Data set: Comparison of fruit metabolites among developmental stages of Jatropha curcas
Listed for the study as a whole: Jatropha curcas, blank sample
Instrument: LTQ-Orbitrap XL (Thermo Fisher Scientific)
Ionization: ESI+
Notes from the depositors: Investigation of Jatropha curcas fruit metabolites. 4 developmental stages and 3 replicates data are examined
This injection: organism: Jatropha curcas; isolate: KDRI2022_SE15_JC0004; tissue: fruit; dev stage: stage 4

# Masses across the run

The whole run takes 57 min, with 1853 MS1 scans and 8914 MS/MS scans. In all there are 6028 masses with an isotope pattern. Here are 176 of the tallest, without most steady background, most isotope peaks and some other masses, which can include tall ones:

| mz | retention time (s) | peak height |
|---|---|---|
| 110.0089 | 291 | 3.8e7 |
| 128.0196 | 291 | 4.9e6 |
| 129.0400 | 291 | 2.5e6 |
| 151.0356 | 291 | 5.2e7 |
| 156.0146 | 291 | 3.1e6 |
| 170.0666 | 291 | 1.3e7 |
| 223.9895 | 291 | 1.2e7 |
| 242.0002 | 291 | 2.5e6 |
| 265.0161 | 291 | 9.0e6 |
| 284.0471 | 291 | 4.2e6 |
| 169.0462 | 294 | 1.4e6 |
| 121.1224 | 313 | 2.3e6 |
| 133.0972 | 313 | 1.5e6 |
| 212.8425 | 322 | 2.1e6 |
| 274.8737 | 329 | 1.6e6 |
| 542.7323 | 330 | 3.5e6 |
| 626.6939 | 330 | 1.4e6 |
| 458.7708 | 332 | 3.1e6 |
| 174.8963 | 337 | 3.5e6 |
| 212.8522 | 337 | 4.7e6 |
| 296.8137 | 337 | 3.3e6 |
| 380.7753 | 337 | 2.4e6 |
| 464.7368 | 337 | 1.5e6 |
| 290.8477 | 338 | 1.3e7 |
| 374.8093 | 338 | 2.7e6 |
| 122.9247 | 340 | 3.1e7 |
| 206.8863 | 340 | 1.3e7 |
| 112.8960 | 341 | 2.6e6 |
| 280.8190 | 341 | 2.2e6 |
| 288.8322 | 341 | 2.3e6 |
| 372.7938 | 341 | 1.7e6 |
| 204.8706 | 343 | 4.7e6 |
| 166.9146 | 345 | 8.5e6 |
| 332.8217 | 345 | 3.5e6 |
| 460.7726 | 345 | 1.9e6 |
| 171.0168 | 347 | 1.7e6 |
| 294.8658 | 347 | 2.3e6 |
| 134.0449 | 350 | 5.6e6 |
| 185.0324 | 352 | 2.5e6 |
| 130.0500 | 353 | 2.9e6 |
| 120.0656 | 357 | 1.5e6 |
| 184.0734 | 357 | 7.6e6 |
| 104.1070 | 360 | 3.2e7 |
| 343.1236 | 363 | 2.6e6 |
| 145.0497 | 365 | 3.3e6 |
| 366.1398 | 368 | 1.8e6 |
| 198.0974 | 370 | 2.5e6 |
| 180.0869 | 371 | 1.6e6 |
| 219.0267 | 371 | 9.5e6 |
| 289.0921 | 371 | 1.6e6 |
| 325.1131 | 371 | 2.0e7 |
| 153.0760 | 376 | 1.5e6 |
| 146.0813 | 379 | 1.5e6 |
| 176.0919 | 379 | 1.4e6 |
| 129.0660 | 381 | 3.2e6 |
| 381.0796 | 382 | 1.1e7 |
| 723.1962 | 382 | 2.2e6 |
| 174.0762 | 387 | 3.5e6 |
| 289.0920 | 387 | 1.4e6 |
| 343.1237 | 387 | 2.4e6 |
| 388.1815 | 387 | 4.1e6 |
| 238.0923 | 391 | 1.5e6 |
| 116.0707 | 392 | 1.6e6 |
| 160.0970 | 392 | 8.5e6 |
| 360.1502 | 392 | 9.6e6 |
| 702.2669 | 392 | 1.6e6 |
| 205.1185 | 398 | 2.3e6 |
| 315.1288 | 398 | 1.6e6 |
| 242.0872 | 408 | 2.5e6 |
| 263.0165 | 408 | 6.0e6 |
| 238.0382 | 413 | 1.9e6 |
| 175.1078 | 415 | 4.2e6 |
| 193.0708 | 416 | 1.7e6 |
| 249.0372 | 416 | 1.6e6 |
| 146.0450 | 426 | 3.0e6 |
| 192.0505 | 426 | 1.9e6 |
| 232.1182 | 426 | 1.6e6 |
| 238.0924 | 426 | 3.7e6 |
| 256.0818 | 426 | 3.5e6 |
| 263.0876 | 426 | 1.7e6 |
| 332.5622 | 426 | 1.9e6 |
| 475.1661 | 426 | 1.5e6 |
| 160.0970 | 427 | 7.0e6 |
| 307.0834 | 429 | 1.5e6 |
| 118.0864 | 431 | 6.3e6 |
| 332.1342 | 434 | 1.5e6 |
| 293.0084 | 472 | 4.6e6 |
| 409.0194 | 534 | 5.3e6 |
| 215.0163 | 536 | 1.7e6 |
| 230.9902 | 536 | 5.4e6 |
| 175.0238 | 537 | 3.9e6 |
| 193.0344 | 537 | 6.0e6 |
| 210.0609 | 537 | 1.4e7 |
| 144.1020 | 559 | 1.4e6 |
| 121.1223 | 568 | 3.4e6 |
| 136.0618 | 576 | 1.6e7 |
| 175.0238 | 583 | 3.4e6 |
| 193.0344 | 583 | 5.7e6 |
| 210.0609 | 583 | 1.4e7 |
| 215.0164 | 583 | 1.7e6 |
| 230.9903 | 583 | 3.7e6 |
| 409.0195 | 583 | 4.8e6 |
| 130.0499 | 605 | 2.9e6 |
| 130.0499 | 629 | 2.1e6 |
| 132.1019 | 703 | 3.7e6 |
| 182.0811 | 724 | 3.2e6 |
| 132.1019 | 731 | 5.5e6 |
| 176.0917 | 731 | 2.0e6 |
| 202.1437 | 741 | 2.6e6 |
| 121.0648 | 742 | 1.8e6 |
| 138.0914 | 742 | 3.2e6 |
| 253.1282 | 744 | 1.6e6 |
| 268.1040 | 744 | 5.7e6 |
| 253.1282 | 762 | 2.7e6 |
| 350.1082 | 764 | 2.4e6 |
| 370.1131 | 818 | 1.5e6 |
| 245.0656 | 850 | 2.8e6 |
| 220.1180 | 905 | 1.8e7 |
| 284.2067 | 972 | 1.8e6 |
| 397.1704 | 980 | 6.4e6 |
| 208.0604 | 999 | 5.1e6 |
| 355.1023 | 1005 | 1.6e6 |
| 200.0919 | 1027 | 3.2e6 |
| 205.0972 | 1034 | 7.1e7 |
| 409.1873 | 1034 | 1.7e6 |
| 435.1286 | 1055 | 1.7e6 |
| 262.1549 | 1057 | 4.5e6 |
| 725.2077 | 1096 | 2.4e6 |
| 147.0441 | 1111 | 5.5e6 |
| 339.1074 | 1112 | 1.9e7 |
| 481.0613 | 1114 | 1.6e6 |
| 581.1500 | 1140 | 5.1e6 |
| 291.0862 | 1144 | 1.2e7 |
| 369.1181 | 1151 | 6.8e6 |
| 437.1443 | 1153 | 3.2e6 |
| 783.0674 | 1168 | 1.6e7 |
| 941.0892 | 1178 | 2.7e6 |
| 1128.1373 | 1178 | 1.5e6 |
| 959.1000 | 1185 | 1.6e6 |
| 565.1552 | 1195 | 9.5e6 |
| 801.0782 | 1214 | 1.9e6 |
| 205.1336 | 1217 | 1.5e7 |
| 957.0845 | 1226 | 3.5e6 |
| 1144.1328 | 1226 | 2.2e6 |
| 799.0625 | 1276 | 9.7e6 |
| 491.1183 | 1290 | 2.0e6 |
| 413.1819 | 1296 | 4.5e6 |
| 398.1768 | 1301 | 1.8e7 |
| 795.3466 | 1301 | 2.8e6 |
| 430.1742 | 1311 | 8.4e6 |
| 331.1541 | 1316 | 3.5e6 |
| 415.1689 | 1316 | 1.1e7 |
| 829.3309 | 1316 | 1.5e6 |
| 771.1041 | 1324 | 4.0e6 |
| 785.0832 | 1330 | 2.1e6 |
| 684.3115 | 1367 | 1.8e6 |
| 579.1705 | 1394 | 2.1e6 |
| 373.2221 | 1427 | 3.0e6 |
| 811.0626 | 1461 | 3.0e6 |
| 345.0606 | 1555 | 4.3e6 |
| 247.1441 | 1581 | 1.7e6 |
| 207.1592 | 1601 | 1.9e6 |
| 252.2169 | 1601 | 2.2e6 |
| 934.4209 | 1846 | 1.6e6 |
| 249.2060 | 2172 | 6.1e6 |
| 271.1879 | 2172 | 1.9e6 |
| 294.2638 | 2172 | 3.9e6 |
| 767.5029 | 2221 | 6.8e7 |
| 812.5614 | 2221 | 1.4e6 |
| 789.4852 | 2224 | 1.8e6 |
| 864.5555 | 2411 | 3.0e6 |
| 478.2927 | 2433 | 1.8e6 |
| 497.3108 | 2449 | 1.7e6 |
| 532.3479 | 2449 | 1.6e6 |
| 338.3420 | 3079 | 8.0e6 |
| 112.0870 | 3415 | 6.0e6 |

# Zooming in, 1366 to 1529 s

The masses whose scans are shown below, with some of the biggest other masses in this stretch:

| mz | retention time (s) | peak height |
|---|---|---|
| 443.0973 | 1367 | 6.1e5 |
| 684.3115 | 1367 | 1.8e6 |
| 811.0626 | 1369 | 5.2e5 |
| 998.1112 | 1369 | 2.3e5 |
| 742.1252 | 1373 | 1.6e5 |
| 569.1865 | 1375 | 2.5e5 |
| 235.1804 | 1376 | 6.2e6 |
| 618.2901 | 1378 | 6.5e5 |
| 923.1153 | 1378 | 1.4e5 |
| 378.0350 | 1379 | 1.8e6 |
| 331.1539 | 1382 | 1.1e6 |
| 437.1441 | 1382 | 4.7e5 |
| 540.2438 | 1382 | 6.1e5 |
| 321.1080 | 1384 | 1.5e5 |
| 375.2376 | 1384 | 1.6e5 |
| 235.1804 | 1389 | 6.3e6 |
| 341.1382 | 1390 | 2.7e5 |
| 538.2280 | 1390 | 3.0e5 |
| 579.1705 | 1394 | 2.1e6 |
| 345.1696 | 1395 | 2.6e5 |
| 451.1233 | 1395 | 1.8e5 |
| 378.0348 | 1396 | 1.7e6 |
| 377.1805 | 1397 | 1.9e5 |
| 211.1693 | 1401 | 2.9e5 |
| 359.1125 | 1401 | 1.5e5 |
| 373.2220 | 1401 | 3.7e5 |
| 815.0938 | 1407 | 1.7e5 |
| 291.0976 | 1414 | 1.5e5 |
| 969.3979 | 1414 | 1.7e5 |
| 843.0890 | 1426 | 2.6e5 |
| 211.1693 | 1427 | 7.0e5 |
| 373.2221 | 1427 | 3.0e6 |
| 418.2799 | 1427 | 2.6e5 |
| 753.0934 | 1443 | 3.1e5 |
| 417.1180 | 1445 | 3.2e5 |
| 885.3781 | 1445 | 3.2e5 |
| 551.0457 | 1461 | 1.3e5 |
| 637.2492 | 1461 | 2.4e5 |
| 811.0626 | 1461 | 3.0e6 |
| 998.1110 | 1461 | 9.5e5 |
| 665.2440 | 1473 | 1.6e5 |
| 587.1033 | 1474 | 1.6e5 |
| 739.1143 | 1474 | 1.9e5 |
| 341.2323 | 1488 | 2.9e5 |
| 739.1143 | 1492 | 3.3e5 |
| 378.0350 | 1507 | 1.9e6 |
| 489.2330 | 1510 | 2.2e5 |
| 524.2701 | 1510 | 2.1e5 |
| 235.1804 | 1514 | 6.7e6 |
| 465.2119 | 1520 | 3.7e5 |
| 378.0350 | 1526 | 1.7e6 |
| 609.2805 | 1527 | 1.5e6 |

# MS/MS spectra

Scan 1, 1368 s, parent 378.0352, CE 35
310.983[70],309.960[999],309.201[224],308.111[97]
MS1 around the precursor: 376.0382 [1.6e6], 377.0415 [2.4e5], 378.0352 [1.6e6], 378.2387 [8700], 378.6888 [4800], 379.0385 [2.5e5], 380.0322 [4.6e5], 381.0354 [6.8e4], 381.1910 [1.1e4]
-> Reads as inorganic or metal-containing ion.

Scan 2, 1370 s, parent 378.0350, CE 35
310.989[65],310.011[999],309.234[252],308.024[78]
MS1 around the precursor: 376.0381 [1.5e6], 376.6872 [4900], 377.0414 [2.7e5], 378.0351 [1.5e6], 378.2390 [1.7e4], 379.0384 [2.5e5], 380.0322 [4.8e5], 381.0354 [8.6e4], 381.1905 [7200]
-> Reads as inorganic or metal-containing ion. This scan alone may not settle the call.

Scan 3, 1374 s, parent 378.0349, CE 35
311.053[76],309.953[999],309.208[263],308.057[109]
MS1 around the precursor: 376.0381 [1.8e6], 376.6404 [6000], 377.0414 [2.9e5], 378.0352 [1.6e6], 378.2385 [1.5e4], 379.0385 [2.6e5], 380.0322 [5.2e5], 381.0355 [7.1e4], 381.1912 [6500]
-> Reads as inorganic or metal-containing ion. This scan alone may not settle the call.

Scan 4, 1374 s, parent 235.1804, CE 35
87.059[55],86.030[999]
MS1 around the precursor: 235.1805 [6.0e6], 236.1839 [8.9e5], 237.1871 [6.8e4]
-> Tentative composition C14H23N2O+. Some main peaks are unassigned, so the spectrum may be mixed.

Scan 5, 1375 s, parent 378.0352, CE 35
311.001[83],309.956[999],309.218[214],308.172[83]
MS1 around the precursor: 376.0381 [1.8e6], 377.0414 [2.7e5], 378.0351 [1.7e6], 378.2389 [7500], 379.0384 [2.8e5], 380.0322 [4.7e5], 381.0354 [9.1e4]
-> Reads as inorganic or metal-containing ion.

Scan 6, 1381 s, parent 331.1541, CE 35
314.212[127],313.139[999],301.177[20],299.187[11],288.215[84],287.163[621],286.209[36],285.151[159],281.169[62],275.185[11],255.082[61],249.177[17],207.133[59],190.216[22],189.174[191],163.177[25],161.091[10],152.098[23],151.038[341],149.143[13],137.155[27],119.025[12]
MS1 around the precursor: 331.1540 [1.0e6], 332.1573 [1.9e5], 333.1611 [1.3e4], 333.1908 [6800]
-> Tentative composition C19H23O5+. This spectrum alone may not be enough to confirm it.

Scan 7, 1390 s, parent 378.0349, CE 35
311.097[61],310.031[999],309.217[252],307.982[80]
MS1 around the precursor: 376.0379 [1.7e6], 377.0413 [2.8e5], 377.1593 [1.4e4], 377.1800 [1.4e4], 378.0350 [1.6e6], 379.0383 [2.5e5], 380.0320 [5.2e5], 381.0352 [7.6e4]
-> Reads as inorganic or metal-containing ion. This scan alone may not settle the call.

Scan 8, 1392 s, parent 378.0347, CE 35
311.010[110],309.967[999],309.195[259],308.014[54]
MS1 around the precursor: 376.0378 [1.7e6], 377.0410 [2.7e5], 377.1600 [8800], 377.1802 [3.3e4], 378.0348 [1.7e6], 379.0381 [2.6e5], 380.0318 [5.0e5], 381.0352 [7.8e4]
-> Reads as inorganic or metal-containing ion. This scan alone may not settle the call.

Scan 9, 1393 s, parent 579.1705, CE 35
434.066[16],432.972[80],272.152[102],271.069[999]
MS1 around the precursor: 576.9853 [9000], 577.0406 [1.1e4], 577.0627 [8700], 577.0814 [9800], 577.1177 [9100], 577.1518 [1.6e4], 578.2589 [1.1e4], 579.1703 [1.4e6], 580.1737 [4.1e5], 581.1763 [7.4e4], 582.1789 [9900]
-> Tentative composition C27H31O14+. This scan alone may not settle the call.
Structure candidates, most likely first: Rhoifolin, CC1OC(OC2C(Oc3cc(O)c4c(=O)cc(-c5ccc(O)cc5)oc4c3)OC(CO)C(O)C2O)C(O)C(O)C1O as [M+H]+ (0.21); pelargonidin-3-O-rutinoside, CC1OC(OCC2OC(Oc3cc4c(O)cc(O)cc4[o+]c3-c3ccc(O)cc3)C(O)C(O)C2O)C(O)C(O)C1O as [M]+ (0.04); not listed (0.75)
Fragment ions: 271.069 = C8H15O10+

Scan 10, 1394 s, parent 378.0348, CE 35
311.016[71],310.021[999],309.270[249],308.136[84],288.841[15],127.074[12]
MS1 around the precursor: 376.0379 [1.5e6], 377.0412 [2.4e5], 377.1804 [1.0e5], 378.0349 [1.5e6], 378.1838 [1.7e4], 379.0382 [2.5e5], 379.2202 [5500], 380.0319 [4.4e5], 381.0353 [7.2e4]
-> Reads as inorganic or metal-containing ion. This scan alone may not settle the call.

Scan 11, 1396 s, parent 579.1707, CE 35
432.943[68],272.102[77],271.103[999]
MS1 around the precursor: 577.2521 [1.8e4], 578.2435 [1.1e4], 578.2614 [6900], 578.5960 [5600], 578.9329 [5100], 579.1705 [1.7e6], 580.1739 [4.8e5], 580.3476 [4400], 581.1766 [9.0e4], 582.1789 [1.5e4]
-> Tentative composition C27H31O14+. This scan alone may not settle the call.
Structure candidates, most likely first: Rhoifolin, CC1OC(OC2C(Oc3cc(O)c4c(=O)cc(-c5ccc(O)cc5)oc4c3)OC(CO)C(O)C2O)C(O)C(O)C1O as [M+H]+ (0.21); pelargonidin-3-O-rutinoside, CC1OC(OCC2OC(Oc3cc4c(O)cc(O)cc4[o+]c3-c3ccc(O)cc3)C(O)C(O)C2O)C(O)C(O)C1O as [M]+ (0.04); not listed (0.75)
Fragment ions: 271.103 = C9H19O9+

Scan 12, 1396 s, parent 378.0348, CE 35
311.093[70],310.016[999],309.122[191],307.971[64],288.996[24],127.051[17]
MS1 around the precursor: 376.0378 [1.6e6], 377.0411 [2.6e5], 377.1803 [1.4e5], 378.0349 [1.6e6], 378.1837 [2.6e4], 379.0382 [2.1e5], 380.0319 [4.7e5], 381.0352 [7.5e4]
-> Reads as inorganic or metal-containing ion. This scan alone may not settle the call.

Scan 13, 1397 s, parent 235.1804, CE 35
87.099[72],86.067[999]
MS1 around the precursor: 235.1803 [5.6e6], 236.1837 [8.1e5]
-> Tentative composition C14H23N2O+. Some main peaks are unassigned, so the spectrum may be mixed.

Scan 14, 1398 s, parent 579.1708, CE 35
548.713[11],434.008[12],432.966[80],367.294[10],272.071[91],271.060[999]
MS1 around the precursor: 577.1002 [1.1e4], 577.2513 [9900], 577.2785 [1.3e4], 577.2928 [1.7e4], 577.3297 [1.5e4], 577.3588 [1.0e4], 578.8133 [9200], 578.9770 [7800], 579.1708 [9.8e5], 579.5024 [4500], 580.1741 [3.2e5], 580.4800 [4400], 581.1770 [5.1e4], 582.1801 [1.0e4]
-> Tentative composition C27H31O14+. This scan alone may not settle the call.
Structure candidates, most likely first: Rhoifolin, CC1OC(OC2C(Oc3cc(O)c4c(=O)cc(-c5ccc(O)cc5)oc4c3)OC(CO)C(O)C2O)C(O)C(O)C1O as [M+H]+ (0.21); pelargonidin-3-O-rutinoside, CC1OC(OCC2OC(Oc3cc4c(O)cc(O)cc4[o+]c3-c3ccc(O)cc3)C(O)C(O)C2O)C(O)C(O)C1O as [M]+ (0.04); not listed (0.75)
Fragment ions: 271.060 = C15H11O5+

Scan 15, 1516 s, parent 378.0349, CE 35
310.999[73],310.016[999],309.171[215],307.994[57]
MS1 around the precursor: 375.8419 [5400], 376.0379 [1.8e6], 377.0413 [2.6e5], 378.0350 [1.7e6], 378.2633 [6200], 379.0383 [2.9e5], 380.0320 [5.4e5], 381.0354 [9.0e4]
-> Reads as inorganic or metal-containing ion. This scan alone may not settle the call.

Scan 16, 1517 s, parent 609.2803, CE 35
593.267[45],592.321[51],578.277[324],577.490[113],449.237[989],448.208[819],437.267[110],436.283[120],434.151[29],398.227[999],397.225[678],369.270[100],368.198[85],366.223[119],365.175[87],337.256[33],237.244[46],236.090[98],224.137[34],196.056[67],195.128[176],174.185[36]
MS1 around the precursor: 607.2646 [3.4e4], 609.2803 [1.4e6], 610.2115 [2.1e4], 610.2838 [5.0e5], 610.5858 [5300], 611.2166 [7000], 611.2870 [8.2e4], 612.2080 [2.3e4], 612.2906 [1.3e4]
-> Tentative composition C33H41N2O9+. This scan alone may not settle the call.
Fragment ions: 436.283 = C28H38NO3+; 366.223 = C27H28N+; 365.175 = C23H25O4+; 236.090 = C12H14NO4+

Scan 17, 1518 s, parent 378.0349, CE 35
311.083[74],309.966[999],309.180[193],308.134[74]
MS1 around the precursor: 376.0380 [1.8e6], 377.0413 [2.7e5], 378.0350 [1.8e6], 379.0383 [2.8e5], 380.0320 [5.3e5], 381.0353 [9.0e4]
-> Reads as inorganic or metal-containing ion. This scan alone may not settle the call.

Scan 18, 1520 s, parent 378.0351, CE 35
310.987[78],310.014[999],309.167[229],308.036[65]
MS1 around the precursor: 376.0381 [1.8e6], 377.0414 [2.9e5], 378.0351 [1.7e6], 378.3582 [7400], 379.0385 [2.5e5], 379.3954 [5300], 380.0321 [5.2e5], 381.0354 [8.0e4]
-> Reads as inorganic or metal-containing ion. This scan alone may not settle the call.

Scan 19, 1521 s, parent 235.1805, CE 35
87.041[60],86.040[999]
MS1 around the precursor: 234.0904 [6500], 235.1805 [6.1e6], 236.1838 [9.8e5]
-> Tentative composition C14H23N2O+. Some main peaks are unassigned, so the spectrum may be mixed.

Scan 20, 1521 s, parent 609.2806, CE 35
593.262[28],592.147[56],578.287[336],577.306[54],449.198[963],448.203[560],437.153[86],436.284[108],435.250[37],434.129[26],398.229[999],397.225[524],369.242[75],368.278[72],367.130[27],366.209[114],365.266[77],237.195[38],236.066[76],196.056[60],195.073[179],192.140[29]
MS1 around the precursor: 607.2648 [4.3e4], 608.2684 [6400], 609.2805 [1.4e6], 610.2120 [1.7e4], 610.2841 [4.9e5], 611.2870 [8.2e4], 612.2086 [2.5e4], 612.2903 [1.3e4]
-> [M+H]+ of C33H40N2O9; best candidate, uncertain: Reserpine, COC(=O)C1C2CC3c4[nH]c5cc(OC)ccc5c4CCN3CC2CC(OC(=O)c2cc(OC)c(OC)c(OC)c2)C1OC. This scan alone may not settle the call.
Structure candidates for C33H40N2O9 [M+H]+, most likely first: Reserpine, COC(=O)C1C2CC3c4[nH]c5cc(OC)ccc5c4CCN3CC2CC(OC(=O)c2cc(OC)c(OC)c(OC)c2)C1OC (0.58); Methoserpidine, COC(=O)C1C2CC3c4[nH]c5ccc(OC)cc5c4CCN3CC2CC(OC(=O)c2cc(OC)c(OC)c(OC)c2)C1OC (0.10); not listed (0.32)
Fragment ions: 449.198 = C27H29O6+; 437.153 = C20H25N2O9+; 436.284 = C28H38NO3+

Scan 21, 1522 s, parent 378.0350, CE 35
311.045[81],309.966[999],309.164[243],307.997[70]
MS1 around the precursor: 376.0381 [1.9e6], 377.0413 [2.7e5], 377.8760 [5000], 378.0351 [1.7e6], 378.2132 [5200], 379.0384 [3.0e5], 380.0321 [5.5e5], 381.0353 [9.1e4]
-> Reads as inorganic or metal-containing ion. This scan alone may not settle the call.

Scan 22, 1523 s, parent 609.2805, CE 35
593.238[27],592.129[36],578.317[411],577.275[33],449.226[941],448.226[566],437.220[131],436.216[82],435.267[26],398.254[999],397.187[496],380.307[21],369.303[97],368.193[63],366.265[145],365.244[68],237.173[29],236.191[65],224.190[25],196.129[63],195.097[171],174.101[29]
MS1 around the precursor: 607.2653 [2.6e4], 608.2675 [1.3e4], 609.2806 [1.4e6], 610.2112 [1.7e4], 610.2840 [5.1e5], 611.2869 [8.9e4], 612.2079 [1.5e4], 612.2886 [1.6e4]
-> Tentative composition C33H41N2O9+. This scan alone may not settle the call.
Fragment ions: 448.226 = C31H30NO2+; 436.216 = C26H30NO5+; 397.187 = C20H29O8+; 368.193 = C15H30NO9+; 365.244 = C20H33N2O4+; 195.097 = C6H15N2O5+

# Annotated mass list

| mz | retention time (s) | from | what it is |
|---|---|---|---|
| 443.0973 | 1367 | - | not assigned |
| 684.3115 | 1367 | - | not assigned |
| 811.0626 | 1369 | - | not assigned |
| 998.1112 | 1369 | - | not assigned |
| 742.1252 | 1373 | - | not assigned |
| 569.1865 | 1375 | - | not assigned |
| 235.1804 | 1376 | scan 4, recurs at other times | tentatively C14H23N2O+ (the spectrum may be mixed) (perhaps background, or a peak's tail) |
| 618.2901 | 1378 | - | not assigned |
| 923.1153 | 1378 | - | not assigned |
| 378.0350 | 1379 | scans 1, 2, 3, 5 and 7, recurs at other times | probably an inorganic or metal-containing ion (perhaps background, or a peak's tail) |
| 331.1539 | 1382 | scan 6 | tentatively C19H23O5+ |
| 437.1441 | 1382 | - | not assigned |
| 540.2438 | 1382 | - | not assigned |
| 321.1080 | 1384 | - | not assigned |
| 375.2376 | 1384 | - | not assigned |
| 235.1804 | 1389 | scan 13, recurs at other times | tentatively C14H23N2O+ (the spectrum may be mixed) (perhaps background, or a peak's tail) |
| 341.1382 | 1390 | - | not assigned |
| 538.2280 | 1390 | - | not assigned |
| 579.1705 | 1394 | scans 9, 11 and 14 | tentatively C27H31O14+ |
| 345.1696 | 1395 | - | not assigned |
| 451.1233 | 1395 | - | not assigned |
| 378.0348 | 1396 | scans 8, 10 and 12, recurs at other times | probably an inorganic or metal-containing ion (perhaps background, or a peak's tail) |
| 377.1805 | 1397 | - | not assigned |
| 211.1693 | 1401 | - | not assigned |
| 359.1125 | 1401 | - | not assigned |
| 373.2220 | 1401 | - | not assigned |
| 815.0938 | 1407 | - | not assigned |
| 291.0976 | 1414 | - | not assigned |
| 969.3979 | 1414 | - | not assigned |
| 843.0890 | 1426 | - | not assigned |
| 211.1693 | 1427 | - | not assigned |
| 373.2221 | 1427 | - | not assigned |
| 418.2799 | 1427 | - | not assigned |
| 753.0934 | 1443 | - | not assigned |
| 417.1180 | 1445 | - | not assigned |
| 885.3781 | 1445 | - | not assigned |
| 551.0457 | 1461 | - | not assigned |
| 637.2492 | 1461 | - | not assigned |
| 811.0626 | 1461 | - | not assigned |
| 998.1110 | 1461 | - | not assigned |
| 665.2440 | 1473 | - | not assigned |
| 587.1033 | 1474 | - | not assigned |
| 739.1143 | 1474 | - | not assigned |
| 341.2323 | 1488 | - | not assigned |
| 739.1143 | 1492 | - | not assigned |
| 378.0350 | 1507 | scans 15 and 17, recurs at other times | probably an inorganic or metal-containing ion (perhaps background, or a peak's tail) |
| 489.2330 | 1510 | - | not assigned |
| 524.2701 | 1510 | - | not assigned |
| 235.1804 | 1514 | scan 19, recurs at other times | tentatively C14H23N2O+ (the spectrum may be mixed) (perhaps background, or a peak's tail) |
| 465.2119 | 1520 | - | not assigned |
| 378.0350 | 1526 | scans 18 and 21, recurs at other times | probably an inorganic or metal-containing ion (perhaps background, or a peak's tail) |
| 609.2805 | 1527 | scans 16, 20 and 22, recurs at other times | tentatively Reserpine, C33H40N2O9 [M+H]+, often an added standard (perhaps background, or a peak's tail) |